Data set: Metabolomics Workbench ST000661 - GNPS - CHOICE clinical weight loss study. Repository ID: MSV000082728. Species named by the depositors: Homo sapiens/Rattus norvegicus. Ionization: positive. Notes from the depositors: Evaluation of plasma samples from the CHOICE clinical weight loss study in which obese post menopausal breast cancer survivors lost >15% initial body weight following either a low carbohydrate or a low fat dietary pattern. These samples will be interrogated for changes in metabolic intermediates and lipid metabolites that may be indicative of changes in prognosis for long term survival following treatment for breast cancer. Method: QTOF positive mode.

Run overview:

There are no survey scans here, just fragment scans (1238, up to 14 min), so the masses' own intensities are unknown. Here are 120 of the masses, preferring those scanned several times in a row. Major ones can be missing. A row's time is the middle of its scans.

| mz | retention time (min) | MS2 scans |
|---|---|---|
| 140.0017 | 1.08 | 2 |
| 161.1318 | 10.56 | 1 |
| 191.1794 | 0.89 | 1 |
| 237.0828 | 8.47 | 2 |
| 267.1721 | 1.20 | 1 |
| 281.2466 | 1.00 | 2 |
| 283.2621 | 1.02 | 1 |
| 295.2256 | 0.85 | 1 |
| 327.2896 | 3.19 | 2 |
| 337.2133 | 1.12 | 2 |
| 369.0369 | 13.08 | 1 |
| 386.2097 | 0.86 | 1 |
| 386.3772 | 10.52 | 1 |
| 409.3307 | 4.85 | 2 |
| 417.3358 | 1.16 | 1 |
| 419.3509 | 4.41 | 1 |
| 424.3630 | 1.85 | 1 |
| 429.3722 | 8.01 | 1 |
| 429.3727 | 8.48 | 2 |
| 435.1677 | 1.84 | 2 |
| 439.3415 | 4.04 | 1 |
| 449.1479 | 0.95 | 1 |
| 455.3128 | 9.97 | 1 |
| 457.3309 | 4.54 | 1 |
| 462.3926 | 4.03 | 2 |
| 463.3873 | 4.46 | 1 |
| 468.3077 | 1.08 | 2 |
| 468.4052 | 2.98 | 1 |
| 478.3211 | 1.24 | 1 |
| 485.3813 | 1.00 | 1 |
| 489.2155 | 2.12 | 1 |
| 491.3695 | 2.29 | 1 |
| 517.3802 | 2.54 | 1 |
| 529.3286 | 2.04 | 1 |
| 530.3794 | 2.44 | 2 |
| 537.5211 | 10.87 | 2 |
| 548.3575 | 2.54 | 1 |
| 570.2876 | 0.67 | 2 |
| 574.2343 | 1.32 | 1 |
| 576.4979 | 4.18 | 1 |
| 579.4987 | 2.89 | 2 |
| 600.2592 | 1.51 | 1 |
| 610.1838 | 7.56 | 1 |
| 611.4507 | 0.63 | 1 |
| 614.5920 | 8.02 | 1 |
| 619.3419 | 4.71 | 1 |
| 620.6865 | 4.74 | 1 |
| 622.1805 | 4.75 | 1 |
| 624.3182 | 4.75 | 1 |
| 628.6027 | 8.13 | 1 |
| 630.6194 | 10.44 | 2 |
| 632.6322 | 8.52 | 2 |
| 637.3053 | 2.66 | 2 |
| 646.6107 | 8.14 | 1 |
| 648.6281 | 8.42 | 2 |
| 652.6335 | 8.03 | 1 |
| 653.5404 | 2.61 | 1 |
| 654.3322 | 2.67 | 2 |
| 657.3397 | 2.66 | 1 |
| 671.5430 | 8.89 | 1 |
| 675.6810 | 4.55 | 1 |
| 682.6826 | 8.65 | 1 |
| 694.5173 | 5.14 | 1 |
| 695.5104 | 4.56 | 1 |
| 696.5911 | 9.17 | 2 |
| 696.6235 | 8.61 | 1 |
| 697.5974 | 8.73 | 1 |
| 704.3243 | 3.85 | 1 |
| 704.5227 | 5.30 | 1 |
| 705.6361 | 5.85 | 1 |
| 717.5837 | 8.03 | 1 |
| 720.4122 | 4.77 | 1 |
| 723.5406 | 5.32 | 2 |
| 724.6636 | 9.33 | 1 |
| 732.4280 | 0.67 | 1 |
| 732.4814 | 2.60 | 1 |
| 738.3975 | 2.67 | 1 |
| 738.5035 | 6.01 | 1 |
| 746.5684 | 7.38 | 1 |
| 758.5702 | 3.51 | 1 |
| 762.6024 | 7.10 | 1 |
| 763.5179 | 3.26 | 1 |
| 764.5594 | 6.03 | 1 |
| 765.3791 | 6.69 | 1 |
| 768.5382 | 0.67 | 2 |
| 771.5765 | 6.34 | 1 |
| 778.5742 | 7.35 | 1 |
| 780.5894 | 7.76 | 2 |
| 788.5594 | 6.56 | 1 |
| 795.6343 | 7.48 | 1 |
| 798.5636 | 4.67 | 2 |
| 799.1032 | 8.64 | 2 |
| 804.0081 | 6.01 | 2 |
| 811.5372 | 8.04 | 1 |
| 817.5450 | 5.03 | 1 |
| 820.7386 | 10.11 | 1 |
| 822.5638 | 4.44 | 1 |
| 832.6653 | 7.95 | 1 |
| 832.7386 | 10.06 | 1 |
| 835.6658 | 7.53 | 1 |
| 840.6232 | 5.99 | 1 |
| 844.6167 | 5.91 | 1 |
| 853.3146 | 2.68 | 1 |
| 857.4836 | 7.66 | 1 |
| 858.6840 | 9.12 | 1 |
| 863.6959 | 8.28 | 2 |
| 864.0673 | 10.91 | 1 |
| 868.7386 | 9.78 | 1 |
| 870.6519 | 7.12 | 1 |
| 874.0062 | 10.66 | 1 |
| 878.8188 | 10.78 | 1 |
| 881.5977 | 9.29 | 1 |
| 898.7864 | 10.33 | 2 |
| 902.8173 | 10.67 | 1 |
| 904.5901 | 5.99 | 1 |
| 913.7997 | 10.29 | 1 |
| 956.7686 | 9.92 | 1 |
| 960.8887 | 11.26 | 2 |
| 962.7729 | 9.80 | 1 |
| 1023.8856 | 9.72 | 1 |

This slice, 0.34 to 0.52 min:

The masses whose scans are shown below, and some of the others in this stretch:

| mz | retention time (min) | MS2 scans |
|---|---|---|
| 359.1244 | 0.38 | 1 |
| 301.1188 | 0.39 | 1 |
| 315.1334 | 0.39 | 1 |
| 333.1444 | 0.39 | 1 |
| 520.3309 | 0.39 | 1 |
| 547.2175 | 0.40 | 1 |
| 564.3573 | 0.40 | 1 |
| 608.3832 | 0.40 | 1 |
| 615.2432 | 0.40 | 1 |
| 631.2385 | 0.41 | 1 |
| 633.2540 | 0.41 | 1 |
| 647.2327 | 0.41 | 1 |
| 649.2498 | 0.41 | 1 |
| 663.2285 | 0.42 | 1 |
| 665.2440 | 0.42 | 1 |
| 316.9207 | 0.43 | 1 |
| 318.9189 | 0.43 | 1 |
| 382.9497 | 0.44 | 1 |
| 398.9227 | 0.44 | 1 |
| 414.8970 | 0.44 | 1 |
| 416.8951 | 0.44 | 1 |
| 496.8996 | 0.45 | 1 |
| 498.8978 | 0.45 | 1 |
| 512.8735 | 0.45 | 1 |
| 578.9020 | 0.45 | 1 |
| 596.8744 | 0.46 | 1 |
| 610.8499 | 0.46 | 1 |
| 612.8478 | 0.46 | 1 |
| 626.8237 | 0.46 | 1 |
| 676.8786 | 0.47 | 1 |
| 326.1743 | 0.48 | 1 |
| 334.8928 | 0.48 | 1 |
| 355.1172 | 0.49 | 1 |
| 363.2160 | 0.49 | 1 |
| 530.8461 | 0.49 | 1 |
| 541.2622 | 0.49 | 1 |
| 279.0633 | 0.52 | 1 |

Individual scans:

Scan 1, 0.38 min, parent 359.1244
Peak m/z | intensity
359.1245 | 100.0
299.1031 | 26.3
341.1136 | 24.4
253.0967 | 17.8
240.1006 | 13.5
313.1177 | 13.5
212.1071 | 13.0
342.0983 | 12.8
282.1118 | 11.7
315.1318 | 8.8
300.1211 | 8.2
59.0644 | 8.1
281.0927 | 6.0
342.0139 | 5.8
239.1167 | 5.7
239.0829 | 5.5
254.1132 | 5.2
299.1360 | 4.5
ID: Fragments: 341.1136 C18H17N2O5+, 299.1031 C16H15N2O4+, 253.0967 C15H13N2O2+. Tentative composition C18H19N2O6+. (p = 0.77)

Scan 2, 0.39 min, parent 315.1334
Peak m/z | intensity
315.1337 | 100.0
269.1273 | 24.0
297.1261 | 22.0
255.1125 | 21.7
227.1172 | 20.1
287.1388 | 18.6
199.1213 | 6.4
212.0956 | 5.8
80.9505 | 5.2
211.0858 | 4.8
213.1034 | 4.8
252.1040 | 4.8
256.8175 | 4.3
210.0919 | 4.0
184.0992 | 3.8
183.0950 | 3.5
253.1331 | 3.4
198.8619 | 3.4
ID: Fragments: 269.1273 C16H17N2O2+, 255.1125 C15H15N2O2+. The ion is C17H19N2O4+. Possibly formed in the source. (p = 1.00)

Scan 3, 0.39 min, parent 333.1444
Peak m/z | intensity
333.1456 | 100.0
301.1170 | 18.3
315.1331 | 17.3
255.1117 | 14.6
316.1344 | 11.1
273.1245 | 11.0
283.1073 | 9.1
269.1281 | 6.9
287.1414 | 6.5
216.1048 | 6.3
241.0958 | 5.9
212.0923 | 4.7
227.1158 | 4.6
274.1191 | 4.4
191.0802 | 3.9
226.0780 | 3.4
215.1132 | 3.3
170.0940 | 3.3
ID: Fragment formulas: 315.1331 C17H19N2O4+, 301.1170 C16H17N2O4+, 255.1117 C15H15N2O2+. Tentative composition C17H21N2O5+. Possibly formed in the source. (p = 0.78)

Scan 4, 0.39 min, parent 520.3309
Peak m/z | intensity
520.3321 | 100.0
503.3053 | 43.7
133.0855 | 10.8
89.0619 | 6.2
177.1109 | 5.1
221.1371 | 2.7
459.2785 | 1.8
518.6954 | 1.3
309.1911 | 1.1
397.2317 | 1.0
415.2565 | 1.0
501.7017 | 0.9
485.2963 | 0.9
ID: Peaks explained: 503.3053 C22H47O12+, 459.2785 C20H43O11+, 133.0855 C6H13O3+. [M+NH4]+ of C22H46O12, probably undecaethylene glycol, OCCOCCOCCOCCOCCOCCOCCOCCOCCOCCOCCO. (p = 0.84). Likely class: Organooxygen compounds.
Possible structures for C22H46O12 [M+NH4]+ (probability): undecaethylene glycol, OCCOCCOCCOCCOCCOCCOCCOCCOCCOCCOCCO (0.84) | something else (0.16)

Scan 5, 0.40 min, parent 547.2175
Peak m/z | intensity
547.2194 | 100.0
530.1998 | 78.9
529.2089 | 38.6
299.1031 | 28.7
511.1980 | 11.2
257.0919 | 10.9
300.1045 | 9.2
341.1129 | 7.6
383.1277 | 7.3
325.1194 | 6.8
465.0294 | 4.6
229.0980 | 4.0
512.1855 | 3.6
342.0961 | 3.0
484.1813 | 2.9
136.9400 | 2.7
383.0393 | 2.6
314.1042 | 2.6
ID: Tentative composition C29H31N4O7+. A better scan would help confirm this. (p = 0.60)

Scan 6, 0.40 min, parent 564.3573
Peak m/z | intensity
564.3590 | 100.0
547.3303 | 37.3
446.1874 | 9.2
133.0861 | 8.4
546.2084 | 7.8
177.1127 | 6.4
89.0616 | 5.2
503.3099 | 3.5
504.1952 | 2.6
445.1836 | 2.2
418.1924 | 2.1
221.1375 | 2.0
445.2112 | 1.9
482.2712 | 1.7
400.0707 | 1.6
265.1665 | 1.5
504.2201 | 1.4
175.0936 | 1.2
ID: [M+NH4]+ of C24H50O13, probably dodecaethylene glycol, OCCOCCOCCOCCOCCOCCOCCOCCOCCOCCOCCOCCO. A better scan would help confirm this. (p = 0.75).
Possible structures for C24H50O13 [M+NH4]+ (probability): dodecaethylene glycol, OCCOCCOCCOCCOCCOCCOCCOCCOCCOCCOCCOCCO (0.75) | something else (0.25)

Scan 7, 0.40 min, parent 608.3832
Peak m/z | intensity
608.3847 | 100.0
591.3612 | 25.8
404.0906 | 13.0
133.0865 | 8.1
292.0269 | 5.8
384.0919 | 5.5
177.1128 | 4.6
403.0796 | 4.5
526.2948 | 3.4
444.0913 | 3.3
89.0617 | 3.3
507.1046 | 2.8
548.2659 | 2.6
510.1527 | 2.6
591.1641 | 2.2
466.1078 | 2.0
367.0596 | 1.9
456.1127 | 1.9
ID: [M+NH4]+ of C26H54O14, probably HO-PEG13-OH, OCCOCCOCCOCCOCCOCCOCCOCCOCCOCCOCCOCCOCCO. A better scan would help confirm this. (p = 0.87).
Possible structures for C26H54O14 [M+NH4]+ (probability): HO-PEG13-OH, OCCOCCOCCOCCOCCOCCOCCOCCOCCOCCOCCOCCOCCO (0.87) | something else (0.13)

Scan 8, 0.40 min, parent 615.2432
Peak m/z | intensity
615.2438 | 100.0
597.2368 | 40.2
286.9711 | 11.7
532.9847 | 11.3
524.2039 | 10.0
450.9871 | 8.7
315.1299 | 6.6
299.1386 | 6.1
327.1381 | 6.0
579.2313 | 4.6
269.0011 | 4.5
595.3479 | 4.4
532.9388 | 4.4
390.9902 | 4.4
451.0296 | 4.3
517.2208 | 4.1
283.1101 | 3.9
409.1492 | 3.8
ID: Tentative composition C33H35N4O8+. A better scan would help confirm this. (p = 0.83)

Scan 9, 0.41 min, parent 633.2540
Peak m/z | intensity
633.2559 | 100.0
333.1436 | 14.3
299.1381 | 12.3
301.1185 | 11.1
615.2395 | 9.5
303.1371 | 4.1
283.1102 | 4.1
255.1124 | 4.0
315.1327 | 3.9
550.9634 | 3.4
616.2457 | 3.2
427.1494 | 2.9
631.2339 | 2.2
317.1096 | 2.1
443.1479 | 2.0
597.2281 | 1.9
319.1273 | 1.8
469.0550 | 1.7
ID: Ion C33H37N4O9+, likely [M+H]+ of C33H36N4O9; structure open. (p = 0.89) Likely class: Tetrapyrroles and derivatives.

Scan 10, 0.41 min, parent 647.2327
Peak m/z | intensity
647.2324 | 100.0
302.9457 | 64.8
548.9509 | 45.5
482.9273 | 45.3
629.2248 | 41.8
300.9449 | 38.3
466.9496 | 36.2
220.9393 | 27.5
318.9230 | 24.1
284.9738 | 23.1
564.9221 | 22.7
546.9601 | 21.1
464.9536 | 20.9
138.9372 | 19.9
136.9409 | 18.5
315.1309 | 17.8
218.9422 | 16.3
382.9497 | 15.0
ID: Tentative composition C30H40NaO14+. A better scan would help confirm this.

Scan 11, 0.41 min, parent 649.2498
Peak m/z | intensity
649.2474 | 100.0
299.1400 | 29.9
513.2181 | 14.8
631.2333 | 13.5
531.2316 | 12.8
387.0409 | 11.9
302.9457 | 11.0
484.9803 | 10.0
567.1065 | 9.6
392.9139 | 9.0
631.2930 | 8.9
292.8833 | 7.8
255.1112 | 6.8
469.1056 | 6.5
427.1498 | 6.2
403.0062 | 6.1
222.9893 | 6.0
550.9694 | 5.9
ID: The ion is C33H37N4O10+. A better scan would help confirm this.

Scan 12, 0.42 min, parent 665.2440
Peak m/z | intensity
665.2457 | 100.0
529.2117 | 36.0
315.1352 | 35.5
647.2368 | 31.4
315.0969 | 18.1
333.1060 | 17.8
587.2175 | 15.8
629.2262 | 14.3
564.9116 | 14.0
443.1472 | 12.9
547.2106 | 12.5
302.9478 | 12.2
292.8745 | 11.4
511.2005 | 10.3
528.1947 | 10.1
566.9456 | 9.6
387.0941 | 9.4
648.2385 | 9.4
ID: Fragments: 647.2368 C33H38ClF2N2O7+, 629.2262 C33H36ClF2N2O6+, 547.2106 C29H36ClO8+. Level 4: C33H39ClF2N2O8 | [M+H]+.

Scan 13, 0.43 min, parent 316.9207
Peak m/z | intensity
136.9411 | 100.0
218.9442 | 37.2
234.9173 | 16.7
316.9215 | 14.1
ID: Reads as salt cluster ion (C4H9O8PNaK2+). (p = 0.97)

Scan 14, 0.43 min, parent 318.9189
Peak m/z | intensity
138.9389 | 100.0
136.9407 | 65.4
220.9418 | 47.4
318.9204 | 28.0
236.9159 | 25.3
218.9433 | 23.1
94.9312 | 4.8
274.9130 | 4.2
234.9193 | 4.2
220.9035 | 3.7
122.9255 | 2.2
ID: Likely inorganic or metal-containing ion. (p = 0.80)

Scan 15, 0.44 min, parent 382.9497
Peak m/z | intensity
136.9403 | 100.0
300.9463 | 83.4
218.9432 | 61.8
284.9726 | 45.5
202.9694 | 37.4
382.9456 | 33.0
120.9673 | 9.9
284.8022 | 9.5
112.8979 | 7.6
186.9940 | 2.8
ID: Likely inorganic or metal-containing ion. (p = 0.80)

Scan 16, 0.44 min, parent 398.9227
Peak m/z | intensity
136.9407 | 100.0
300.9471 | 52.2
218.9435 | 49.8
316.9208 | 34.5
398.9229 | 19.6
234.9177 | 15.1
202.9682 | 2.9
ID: Likely inorganic or metal-containing ion. (p = 0.80)

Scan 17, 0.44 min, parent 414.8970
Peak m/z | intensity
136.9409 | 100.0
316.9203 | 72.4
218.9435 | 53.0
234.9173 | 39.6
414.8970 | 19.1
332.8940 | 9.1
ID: Likely inorganic or metal-containing ion. (p = 0.80)

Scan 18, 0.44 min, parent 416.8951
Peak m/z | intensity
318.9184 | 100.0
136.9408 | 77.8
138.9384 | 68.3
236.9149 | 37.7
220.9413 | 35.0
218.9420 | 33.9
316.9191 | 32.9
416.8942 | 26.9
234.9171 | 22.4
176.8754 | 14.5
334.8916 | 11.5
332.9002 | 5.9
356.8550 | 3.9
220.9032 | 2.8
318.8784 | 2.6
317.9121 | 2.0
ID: Likely inorganic or metal-containing ion. (p = 0.80)

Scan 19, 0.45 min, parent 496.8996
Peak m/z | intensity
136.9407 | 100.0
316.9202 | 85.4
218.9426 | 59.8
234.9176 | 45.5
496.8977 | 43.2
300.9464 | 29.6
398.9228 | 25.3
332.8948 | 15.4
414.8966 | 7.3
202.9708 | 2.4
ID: Likely inorganic or metal-containing ion. (p = 0.80)

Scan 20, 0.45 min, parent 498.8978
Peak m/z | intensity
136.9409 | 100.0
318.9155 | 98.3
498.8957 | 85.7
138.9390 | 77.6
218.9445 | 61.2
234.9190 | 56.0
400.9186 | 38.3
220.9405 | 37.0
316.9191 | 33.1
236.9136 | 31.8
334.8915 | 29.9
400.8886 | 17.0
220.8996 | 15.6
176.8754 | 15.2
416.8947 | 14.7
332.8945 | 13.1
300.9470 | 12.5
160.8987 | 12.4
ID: Likely salt cluster ion. (p = 0.80)

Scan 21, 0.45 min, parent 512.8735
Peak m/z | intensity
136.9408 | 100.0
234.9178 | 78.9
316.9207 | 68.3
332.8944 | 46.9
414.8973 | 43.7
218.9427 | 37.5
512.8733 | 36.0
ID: Likely inorganic or metal-containing ion. (p = 0.80)

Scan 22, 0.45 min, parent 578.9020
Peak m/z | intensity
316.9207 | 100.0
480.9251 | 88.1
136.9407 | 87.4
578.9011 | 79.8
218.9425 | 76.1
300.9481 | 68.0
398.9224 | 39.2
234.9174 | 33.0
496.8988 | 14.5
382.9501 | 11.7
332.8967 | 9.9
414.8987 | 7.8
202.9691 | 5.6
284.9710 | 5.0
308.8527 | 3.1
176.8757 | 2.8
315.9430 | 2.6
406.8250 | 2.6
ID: Likely inorganic or metal-containing ion. (p = 0.80)

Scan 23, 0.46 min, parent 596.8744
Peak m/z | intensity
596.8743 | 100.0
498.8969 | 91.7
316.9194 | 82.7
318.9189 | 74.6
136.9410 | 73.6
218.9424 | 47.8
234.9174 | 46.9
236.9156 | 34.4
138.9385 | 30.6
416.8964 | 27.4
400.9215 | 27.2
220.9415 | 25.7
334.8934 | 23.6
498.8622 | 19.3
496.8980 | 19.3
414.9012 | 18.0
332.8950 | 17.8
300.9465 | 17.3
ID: Likely inorganic or metal-containing ion. (p = 0.80)

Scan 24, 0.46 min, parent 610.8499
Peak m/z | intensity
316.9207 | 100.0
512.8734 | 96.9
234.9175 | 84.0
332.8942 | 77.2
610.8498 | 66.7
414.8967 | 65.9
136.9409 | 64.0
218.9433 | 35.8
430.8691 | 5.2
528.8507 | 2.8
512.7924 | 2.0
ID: Likely inorganic or metal-containing ion. (p = 0.80)

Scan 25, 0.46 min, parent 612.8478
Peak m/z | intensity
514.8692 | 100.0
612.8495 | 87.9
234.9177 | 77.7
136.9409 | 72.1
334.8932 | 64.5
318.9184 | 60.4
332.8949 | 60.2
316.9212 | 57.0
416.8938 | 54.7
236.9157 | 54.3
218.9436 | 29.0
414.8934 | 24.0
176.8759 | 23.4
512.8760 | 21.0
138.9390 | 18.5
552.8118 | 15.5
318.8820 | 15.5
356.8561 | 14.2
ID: Likely inorganic or metal-containing ion. (p = 0.80)

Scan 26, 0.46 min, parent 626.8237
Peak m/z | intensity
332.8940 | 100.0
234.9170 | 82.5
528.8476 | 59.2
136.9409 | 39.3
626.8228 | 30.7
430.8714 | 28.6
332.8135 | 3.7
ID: Likely inorganic or metal-containing ion. (p = 0.80)

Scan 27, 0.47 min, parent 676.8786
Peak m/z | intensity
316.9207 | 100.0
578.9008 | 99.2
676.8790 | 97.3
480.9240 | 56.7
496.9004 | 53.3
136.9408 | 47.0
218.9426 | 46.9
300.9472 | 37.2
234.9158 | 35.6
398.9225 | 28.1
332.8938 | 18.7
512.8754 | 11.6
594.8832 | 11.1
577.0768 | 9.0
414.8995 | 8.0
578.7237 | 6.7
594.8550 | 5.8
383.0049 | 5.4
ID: Likely inorganic or metal-containing ion. (p = 0.80)

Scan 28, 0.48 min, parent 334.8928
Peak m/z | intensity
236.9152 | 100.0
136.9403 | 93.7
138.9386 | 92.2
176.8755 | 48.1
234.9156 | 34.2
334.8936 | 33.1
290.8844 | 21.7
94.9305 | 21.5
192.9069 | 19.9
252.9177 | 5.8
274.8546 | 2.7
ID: Likely inorganic or metal-containing ion. (p = 0.80)

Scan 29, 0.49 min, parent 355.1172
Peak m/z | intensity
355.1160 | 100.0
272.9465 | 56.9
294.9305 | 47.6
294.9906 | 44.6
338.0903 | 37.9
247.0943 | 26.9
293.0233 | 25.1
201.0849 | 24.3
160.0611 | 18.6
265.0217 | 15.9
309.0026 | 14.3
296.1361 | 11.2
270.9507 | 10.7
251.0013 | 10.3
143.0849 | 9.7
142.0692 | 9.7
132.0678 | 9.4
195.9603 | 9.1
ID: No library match. No confident formula. Mass differences fit NH3 to 338.0903. By mass alone: 143.0849 C11H11+.

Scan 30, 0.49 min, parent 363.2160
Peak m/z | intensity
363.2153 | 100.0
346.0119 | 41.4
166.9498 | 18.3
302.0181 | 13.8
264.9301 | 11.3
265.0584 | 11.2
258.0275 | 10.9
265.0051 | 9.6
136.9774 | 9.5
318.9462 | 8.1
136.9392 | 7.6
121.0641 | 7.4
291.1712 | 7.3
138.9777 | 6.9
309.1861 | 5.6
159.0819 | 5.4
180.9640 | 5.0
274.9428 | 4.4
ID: Assigned ions: 309.1861 C21H25O2+, 121.0641 C8H9O+. Tentative composition C21H31O5+.

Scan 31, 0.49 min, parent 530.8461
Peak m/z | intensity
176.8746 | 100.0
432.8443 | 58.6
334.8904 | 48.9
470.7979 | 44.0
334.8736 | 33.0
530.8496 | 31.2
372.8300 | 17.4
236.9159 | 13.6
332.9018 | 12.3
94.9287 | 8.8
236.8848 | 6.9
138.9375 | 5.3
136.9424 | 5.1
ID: Likely inorganic or metal-containing ion. (p = 0.80)

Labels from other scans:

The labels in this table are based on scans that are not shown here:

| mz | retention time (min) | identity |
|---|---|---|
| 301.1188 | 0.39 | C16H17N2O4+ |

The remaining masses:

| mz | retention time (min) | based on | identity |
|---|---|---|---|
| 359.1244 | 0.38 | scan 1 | tentatively C18H19N2O6+ |
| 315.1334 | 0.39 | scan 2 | C17H19N2O4+ |
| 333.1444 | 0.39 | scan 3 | tentatively C17H21N2O5+ |
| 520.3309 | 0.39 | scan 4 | likely undecaethylene glycol, C22H46O12 [M+NH4]+, usually a lab contaminant |
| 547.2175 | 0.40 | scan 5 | tentatively C29H31N4O7+ |
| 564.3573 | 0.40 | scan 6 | likely dodecaethylene glycol, C24H50O13 [M+NH4]+, usually a lab contaminant |
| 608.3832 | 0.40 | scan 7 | likely HO-PEG13-OH, C26H54O14 [M+NH4]+, usually a lab contaminant |
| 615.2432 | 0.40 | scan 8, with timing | probably [M+H-H2O]+ of the molecule that gives 633.2540 (C33H36N4O9) |
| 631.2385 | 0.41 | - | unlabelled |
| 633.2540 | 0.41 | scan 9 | probably C33H36N4O9 [M+H]+ |
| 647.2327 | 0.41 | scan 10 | tentatively C30H40NaO14+ |
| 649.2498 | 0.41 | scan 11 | probably C33H37N4O10+ |
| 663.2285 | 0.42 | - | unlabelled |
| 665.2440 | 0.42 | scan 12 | probably C33H39ClF2N2O8 [M+H]+ |
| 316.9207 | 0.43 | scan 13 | probably a salt cluster ion |
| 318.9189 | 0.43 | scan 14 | probably an inorganic or metal-containing ion |
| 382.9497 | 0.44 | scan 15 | probably an inorganic or metal-containing ion |
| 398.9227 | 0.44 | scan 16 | probably an inorganic or metal-containing ion |
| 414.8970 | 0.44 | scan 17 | probably an inorganic or metal-containing ion |
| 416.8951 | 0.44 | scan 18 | probably an inorganic or metal-containing ion |
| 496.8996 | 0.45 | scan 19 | probably an inorganic or metal-containing ion |
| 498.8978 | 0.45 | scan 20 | probably a salt cluster ion |
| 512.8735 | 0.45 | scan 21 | probably an inorganic or metal-containing ion |
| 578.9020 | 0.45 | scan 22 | probably an inorganic or metal-containing ion |
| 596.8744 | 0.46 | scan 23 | probably an inorganic or metal-containing ion |
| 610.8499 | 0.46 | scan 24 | probably an inorganic or metal-containing ion |
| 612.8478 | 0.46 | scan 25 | probably an inorganic or metal-containing ion |
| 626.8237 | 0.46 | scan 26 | probably an inorganic or metal-containing ion |
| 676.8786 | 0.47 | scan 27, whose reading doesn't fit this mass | unlabelled |
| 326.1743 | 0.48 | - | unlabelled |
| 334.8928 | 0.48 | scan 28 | probably an inorganic or metal-containing ion |
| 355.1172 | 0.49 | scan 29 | unlabelled |
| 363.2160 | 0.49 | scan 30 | tentatively C21H31O5+ |
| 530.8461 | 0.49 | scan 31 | probably an inorganic or metal-containing ion |
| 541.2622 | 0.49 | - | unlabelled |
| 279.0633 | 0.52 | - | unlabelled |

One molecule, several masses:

- At 0.41 min, 2 masses probably come from one molecule, C33H36N4O9: 633.2540 [M+H]+ and 615.2432 [M+H-H2O]+.